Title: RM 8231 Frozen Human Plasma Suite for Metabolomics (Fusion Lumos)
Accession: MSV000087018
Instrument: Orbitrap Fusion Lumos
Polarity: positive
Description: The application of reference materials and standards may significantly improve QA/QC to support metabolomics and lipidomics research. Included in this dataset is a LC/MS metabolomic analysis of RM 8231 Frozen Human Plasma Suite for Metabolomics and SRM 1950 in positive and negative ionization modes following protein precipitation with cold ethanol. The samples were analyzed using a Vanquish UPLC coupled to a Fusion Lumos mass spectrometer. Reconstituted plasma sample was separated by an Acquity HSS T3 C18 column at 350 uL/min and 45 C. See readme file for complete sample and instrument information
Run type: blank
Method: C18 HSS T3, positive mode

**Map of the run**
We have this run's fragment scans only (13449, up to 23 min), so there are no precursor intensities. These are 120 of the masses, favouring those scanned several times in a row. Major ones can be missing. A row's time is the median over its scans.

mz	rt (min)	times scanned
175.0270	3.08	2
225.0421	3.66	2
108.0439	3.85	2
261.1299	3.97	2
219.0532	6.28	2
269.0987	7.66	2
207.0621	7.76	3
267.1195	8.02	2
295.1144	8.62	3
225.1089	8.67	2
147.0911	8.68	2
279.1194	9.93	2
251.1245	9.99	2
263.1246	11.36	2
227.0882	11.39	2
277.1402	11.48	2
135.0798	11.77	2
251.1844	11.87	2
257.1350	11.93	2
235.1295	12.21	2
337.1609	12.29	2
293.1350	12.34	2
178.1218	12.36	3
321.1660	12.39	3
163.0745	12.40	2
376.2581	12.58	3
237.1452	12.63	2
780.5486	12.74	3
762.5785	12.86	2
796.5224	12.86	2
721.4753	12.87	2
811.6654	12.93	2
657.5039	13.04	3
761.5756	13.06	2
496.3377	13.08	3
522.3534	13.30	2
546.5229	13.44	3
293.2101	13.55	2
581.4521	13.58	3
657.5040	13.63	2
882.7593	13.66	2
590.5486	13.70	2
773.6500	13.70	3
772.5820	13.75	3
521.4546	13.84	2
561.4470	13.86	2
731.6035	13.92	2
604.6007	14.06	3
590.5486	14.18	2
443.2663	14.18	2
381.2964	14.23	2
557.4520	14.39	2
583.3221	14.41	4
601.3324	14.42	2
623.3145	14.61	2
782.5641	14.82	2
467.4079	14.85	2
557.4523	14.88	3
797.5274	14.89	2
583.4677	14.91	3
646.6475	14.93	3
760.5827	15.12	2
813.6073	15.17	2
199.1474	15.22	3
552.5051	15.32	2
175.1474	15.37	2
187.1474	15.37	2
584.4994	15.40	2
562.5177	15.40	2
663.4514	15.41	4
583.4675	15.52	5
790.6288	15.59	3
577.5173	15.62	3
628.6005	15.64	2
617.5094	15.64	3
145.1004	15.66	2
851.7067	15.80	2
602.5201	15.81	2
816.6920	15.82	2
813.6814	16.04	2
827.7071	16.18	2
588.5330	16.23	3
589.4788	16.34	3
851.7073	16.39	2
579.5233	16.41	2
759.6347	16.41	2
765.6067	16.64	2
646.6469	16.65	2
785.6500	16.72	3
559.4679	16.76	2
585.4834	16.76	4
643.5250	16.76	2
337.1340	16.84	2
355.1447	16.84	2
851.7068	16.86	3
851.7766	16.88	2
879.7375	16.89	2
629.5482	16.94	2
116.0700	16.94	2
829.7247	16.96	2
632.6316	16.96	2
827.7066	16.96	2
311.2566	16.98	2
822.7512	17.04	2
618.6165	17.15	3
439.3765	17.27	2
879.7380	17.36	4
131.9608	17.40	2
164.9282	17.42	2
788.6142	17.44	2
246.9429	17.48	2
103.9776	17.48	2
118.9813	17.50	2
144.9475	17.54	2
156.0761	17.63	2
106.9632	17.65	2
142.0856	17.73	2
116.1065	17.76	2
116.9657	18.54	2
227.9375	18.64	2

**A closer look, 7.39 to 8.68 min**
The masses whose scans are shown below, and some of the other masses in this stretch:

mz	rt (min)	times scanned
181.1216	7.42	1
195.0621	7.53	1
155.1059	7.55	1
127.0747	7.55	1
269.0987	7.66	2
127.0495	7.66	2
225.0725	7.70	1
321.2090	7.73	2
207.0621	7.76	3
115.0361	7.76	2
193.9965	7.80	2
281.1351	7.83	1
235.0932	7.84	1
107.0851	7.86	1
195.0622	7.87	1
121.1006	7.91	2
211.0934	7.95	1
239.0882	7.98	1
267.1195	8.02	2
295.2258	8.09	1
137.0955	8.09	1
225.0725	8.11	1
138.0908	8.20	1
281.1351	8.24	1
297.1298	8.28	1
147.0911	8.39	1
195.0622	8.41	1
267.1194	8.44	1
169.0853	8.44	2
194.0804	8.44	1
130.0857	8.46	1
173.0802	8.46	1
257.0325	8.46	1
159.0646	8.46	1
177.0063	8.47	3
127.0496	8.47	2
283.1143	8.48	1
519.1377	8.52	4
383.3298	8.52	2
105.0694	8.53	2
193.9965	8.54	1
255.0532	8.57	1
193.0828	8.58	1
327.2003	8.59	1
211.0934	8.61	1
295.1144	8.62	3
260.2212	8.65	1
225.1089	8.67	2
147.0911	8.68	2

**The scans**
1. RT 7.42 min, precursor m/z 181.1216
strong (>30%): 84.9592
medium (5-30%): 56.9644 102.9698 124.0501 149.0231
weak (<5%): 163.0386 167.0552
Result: Tentative composition C11H17O2+. The call may need more than this one scan. Some main peaks are unassigned, so the spectrum may be mixed.

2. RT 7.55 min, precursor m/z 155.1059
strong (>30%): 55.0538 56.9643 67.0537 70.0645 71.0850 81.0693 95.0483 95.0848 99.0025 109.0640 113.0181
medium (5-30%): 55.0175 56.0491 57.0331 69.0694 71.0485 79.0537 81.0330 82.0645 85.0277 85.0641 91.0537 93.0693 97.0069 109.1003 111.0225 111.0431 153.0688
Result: Precursor loses CH2O2 to 109.1003, C2H6O to 109.0640, C2H4O2 to 95.0848. Low-mass fragments fit 109.0640 C7H9O+, 95.0848 C7H11+, 81.0693 C6H9+, 67.0537 C5H7+, 55.0538 C4H7+.

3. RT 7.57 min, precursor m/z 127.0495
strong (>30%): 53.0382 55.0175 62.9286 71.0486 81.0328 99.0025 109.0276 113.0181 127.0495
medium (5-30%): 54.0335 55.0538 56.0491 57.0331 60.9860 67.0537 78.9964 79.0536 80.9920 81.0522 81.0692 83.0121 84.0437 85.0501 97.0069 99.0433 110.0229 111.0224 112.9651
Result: Precursor loses NH3 to 110.0229, HNCO to 84.0437. Fragment formulas: 110.0229 C5H4NO2+, 71.0486 C4H7O+, 55.0175 C3H3O+, 53.0382 C4H5+. Ion formula C5H7N2O2+; adduct and structure open.

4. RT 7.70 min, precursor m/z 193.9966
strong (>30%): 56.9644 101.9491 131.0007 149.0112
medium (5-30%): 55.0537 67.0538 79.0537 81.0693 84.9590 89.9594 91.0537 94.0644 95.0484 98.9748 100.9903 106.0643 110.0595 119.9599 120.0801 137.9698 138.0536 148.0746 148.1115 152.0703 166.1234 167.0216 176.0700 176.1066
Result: Probably not a sample metabolite as such: calcium adduct ion, CaC3H8NO6+.

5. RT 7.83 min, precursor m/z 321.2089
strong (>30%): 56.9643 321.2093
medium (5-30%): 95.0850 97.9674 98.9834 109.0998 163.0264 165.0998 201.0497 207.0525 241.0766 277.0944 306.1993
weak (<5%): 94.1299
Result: Low-mass fragments fit 109.0998 C8H13+, 95.0850 C7H11+.

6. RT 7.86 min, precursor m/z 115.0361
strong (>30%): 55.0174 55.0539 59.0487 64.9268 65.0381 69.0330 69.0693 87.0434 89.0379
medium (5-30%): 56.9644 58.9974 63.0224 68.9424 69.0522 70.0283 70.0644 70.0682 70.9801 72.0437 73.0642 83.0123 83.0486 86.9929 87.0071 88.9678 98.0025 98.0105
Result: Low-mass fragments fit 70.0283 C3H4NO+, 59.0487 C3H7O+.

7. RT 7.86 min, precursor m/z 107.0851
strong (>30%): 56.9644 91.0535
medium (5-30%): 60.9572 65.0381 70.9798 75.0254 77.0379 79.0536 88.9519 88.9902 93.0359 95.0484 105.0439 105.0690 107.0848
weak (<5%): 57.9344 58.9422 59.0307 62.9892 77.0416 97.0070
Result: Precursor loses C2H4 to 79.0536, C3H6 to 65.0381. Ion formula C8H11+; adduct and structure open. Another ion of the same compound would help confirm this. Some main peaks are unassigned, so the spectrum may be mixed.

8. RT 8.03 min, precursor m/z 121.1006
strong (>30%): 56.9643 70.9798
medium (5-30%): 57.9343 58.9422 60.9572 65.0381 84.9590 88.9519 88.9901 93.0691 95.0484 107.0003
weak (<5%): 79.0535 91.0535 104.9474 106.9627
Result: Ion formula C9H13+; adduct and structure open. May be an in-source fragment. Some main peaks are unassigned, so the spectrum may be mixed.

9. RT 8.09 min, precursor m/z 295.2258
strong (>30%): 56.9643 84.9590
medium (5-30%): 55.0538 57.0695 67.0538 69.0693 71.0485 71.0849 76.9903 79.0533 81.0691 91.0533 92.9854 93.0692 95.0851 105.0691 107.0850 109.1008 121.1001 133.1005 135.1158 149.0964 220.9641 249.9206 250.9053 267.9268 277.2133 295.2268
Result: Fragments: 107.0850 C8H11+, 95.0851 C7H11+, 93.0692 C7H9+, 81.0691 C6H9+, 69.0693 C5H9+, 67.0538 C5H7+. Tentative composition C18H31O3+. Some main peaks are unassigned, so the spectrum may be mixed.

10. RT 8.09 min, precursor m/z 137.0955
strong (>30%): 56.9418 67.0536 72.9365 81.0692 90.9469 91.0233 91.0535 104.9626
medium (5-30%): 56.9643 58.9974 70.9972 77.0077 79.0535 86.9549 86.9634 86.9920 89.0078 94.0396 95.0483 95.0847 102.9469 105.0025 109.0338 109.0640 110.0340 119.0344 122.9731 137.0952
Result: Precursor loses C2H4 to 109.0640, C2H2O to 95.0847, C3H6 to 95.0483, C2H6O to 91.0535. Tentative composition C9H13O+. The call may need more than this one scan. Some main peaks are unassigned, so the spectrum may be mixed.

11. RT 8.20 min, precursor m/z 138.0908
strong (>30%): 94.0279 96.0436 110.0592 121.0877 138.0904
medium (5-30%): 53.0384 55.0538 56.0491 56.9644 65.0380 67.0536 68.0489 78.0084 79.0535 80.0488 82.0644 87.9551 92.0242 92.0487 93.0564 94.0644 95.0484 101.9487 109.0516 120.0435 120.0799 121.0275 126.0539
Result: Assigned ions: 110.0592 C6H8NO+, 96.0436 C5H6NO+, 94.0279 C5H4NO+. Ion formula C8H12NO+; adduct and structure open.

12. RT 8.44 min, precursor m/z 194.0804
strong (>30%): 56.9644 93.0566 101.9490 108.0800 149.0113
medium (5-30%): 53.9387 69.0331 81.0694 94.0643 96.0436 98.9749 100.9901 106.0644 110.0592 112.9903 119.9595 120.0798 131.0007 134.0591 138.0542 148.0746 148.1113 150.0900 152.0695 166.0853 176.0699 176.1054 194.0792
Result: Precursor loses C2H2O to 152.0695, CH2O2 to 148.0746, C2H4O2 to 134.0591, C3H2O3 to 108.0800. Fragment formulas: 148.0746 C9H10NO+, 138.0542 C7H8NO2+, 108.0800 C7H10N+. Likely formula C10H11NO3 ([M+H]+, ion C10H12NO3+).
Candidates for C10H11NO3 [M+H]+, with the chance of each: 4-acetamido-2-methylbenzoic acid, CC(=O)Nc1ccc(C(=O)O)c(C)c1 (11%) | other (89%)

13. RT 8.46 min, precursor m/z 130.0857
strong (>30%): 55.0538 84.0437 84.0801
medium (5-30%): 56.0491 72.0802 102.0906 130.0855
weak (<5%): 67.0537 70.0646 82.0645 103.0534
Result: Fragment formulas: 84.0801 C5H10N+, 70.0646 C4H8N+, 56.0491 C3H6N+, 55.0538 C4H7+. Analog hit: N-Methylvaline | CNC(C(=O)O)C(C)C | [M+H]+ | delta -2.0157 | -H2. That gives C6H11NO2 ([M+H]+). The formula is firmer than the structure.

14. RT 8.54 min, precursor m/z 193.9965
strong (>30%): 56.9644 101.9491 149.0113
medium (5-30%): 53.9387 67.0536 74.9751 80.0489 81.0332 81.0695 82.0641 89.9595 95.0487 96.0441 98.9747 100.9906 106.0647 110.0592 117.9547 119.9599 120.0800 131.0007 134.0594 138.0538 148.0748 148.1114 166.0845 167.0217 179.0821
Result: Probably not a sample metabolite as such: calcium adduct ion, CaC3H8NO6+.

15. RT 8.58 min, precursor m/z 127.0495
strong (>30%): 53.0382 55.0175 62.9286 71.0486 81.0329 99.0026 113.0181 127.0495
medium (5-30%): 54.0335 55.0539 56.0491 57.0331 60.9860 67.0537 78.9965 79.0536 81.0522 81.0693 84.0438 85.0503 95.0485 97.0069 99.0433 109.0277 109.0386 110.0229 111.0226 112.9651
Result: Precursor loses NH3 to 110.0229, HNCO to 84.0438. Peaks explained: 110.0229 C5H4NO2+, 71.0486 C4H7O+, 55.0175 C3H3O+, 53.0382 C4H5+. Ion formula C5H7N2O2+; adduct and structure open.

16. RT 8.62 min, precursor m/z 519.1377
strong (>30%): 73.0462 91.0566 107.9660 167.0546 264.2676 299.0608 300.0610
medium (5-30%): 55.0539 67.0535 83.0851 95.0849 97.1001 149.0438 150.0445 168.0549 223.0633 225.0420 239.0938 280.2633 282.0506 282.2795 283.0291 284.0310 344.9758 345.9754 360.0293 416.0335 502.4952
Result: Likely siloxane background ion. A better scan would help confirm this.

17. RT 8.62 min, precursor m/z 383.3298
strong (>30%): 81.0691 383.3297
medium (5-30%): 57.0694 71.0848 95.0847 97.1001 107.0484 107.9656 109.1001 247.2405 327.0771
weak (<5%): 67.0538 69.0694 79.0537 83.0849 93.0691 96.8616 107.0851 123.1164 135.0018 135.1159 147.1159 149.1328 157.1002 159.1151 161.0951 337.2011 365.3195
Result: Assigned product ions: 95.0847 C7H11+, 81.0691 C6H9+, 57.0694 C4H9+. [M+H]+ of C27H42O; a weak lead is 3,5-cholestadien-7-one, CC(C)CCCC(C)C1CCC2C3C(=O)C=C4C=CCCC4(C)C3CCC12C or something close to it. Class: Steroids and steroid derivatives.
Candidates for C27H42O [M+H]+, with the chance of each: 3,5-cholestadien-7-one, CC(C)CCCC(C)C1CCC2C3C(=O)C=C4C=CCCC4(C)C3CCC12C (41%) | CC(C)CCCC(C)C1CCC2C3=CC=C4CC(=O)CCC4(C)C3CCC21C (20%) | CC(C)CCCC(C)C1CCC2C3=CC(=O)C4CC=CCC4(C)C3CCC21C (6%) | other (33%)

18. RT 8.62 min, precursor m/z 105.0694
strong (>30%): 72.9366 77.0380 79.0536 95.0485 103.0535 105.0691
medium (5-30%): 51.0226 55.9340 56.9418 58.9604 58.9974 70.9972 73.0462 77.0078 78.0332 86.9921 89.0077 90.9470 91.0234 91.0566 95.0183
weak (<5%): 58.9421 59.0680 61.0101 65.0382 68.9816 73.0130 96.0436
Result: Precursor loses C2H4 to 77.0380. Tentative composition C8H9+. May be an in-source fragment.

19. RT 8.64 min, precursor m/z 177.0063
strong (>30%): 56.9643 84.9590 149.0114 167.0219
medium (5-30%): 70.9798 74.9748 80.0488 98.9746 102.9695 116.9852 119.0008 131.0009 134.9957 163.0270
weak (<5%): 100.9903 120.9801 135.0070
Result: Probably not a sample metabolite as such: calcium adduct ion, CaC4H9O5+.

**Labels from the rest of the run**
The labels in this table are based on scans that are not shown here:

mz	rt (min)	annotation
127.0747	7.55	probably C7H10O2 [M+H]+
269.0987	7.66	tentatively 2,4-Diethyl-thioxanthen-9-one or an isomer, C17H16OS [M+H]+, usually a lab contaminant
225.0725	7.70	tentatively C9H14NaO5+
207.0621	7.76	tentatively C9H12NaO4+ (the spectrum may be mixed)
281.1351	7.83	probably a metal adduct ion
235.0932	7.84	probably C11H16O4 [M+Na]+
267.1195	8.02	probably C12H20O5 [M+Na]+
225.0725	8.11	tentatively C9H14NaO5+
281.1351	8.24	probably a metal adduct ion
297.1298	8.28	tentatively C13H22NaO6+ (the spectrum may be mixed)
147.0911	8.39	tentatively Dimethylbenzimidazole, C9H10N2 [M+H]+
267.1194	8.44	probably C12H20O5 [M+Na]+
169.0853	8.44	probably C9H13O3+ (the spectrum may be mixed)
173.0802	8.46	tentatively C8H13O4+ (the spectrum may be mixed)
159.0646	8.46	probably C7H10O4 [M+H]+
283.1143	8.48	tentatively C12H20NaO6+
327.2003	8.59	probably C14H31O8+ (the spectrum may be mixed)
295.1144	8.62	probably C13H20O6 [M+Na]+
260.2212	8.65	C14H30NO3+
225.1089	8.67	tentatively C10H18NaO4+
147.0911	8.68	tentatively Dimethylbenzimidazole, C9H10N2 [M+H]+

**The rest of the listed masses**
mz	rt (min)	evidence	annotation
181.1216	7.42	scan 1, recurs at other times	tentatively C11H17O2+ (the spectrum may be mixed) (perhaps background, or a peak's tail)
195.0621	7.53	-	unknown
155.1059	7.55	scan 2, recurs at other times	unknown (perhaps background, or a peak's tail)
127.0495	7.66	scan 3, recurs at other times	probably C5H7N2O2+ (perhaps background, or a peak's tail)
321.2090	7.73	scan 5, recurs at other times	unknown (perhaps background, or a peak's tail)
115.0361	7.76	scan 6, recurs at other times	unknown (perhaps background, or a peak's tail)
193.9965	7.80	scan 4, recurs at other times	probably a calcium adduct ion (perhaps background, or a peak's tail)
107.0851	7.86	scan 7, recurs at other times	probably C8H11+ (the spectrum may be mixed) (perhaps background, or a peak's tail)
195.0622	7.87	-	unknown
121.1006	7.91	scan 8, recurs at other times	probably C9H13+ (the spectrum may be mixed) (perhaps background, or a peak's tail)
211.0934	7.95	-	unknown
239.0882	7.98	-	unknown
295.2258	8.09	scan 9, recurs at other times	tentatively C18H31O3+ (the spectrum may be mixed) (perhaps background, or a peak's tail)
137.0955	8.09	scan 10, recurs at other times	tentatively C9H13O+ (the spectrum may be mixed) (perhaps background, or a peak's tail)
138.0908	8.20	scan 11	C8H12NO+
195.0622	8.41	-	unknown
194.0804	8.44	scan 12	probably C10H11NO3 [M+H]+
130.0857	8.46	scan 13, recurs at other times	probably C6H11NO2 [M+H]+ (perhaps background, or a peak's tail)
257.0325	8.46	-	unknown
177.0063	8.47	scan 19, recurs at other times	probably a calcium adduct ion (perhaps background, or a peak's tail)
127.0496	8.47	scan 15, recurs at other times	probably C5H7N2O2+ (perhaps background, or a peak's tail)
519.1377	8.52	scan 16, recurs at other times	probably a siloxane background ion (perhaps background, or a peak's tail)
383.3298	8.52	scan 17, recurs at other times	tentatively 3,5-cholestadien-7-one or an isomer, C27H42O [M+H]+ (perhaps background, or a peak's tail)
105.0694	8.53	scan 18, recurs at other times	tentatively C8H9+ (perhaps background, or a peak's tail)
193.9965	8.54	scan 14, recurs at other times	probably a calcium adduct ion (perhaps background, or a peak's tail)
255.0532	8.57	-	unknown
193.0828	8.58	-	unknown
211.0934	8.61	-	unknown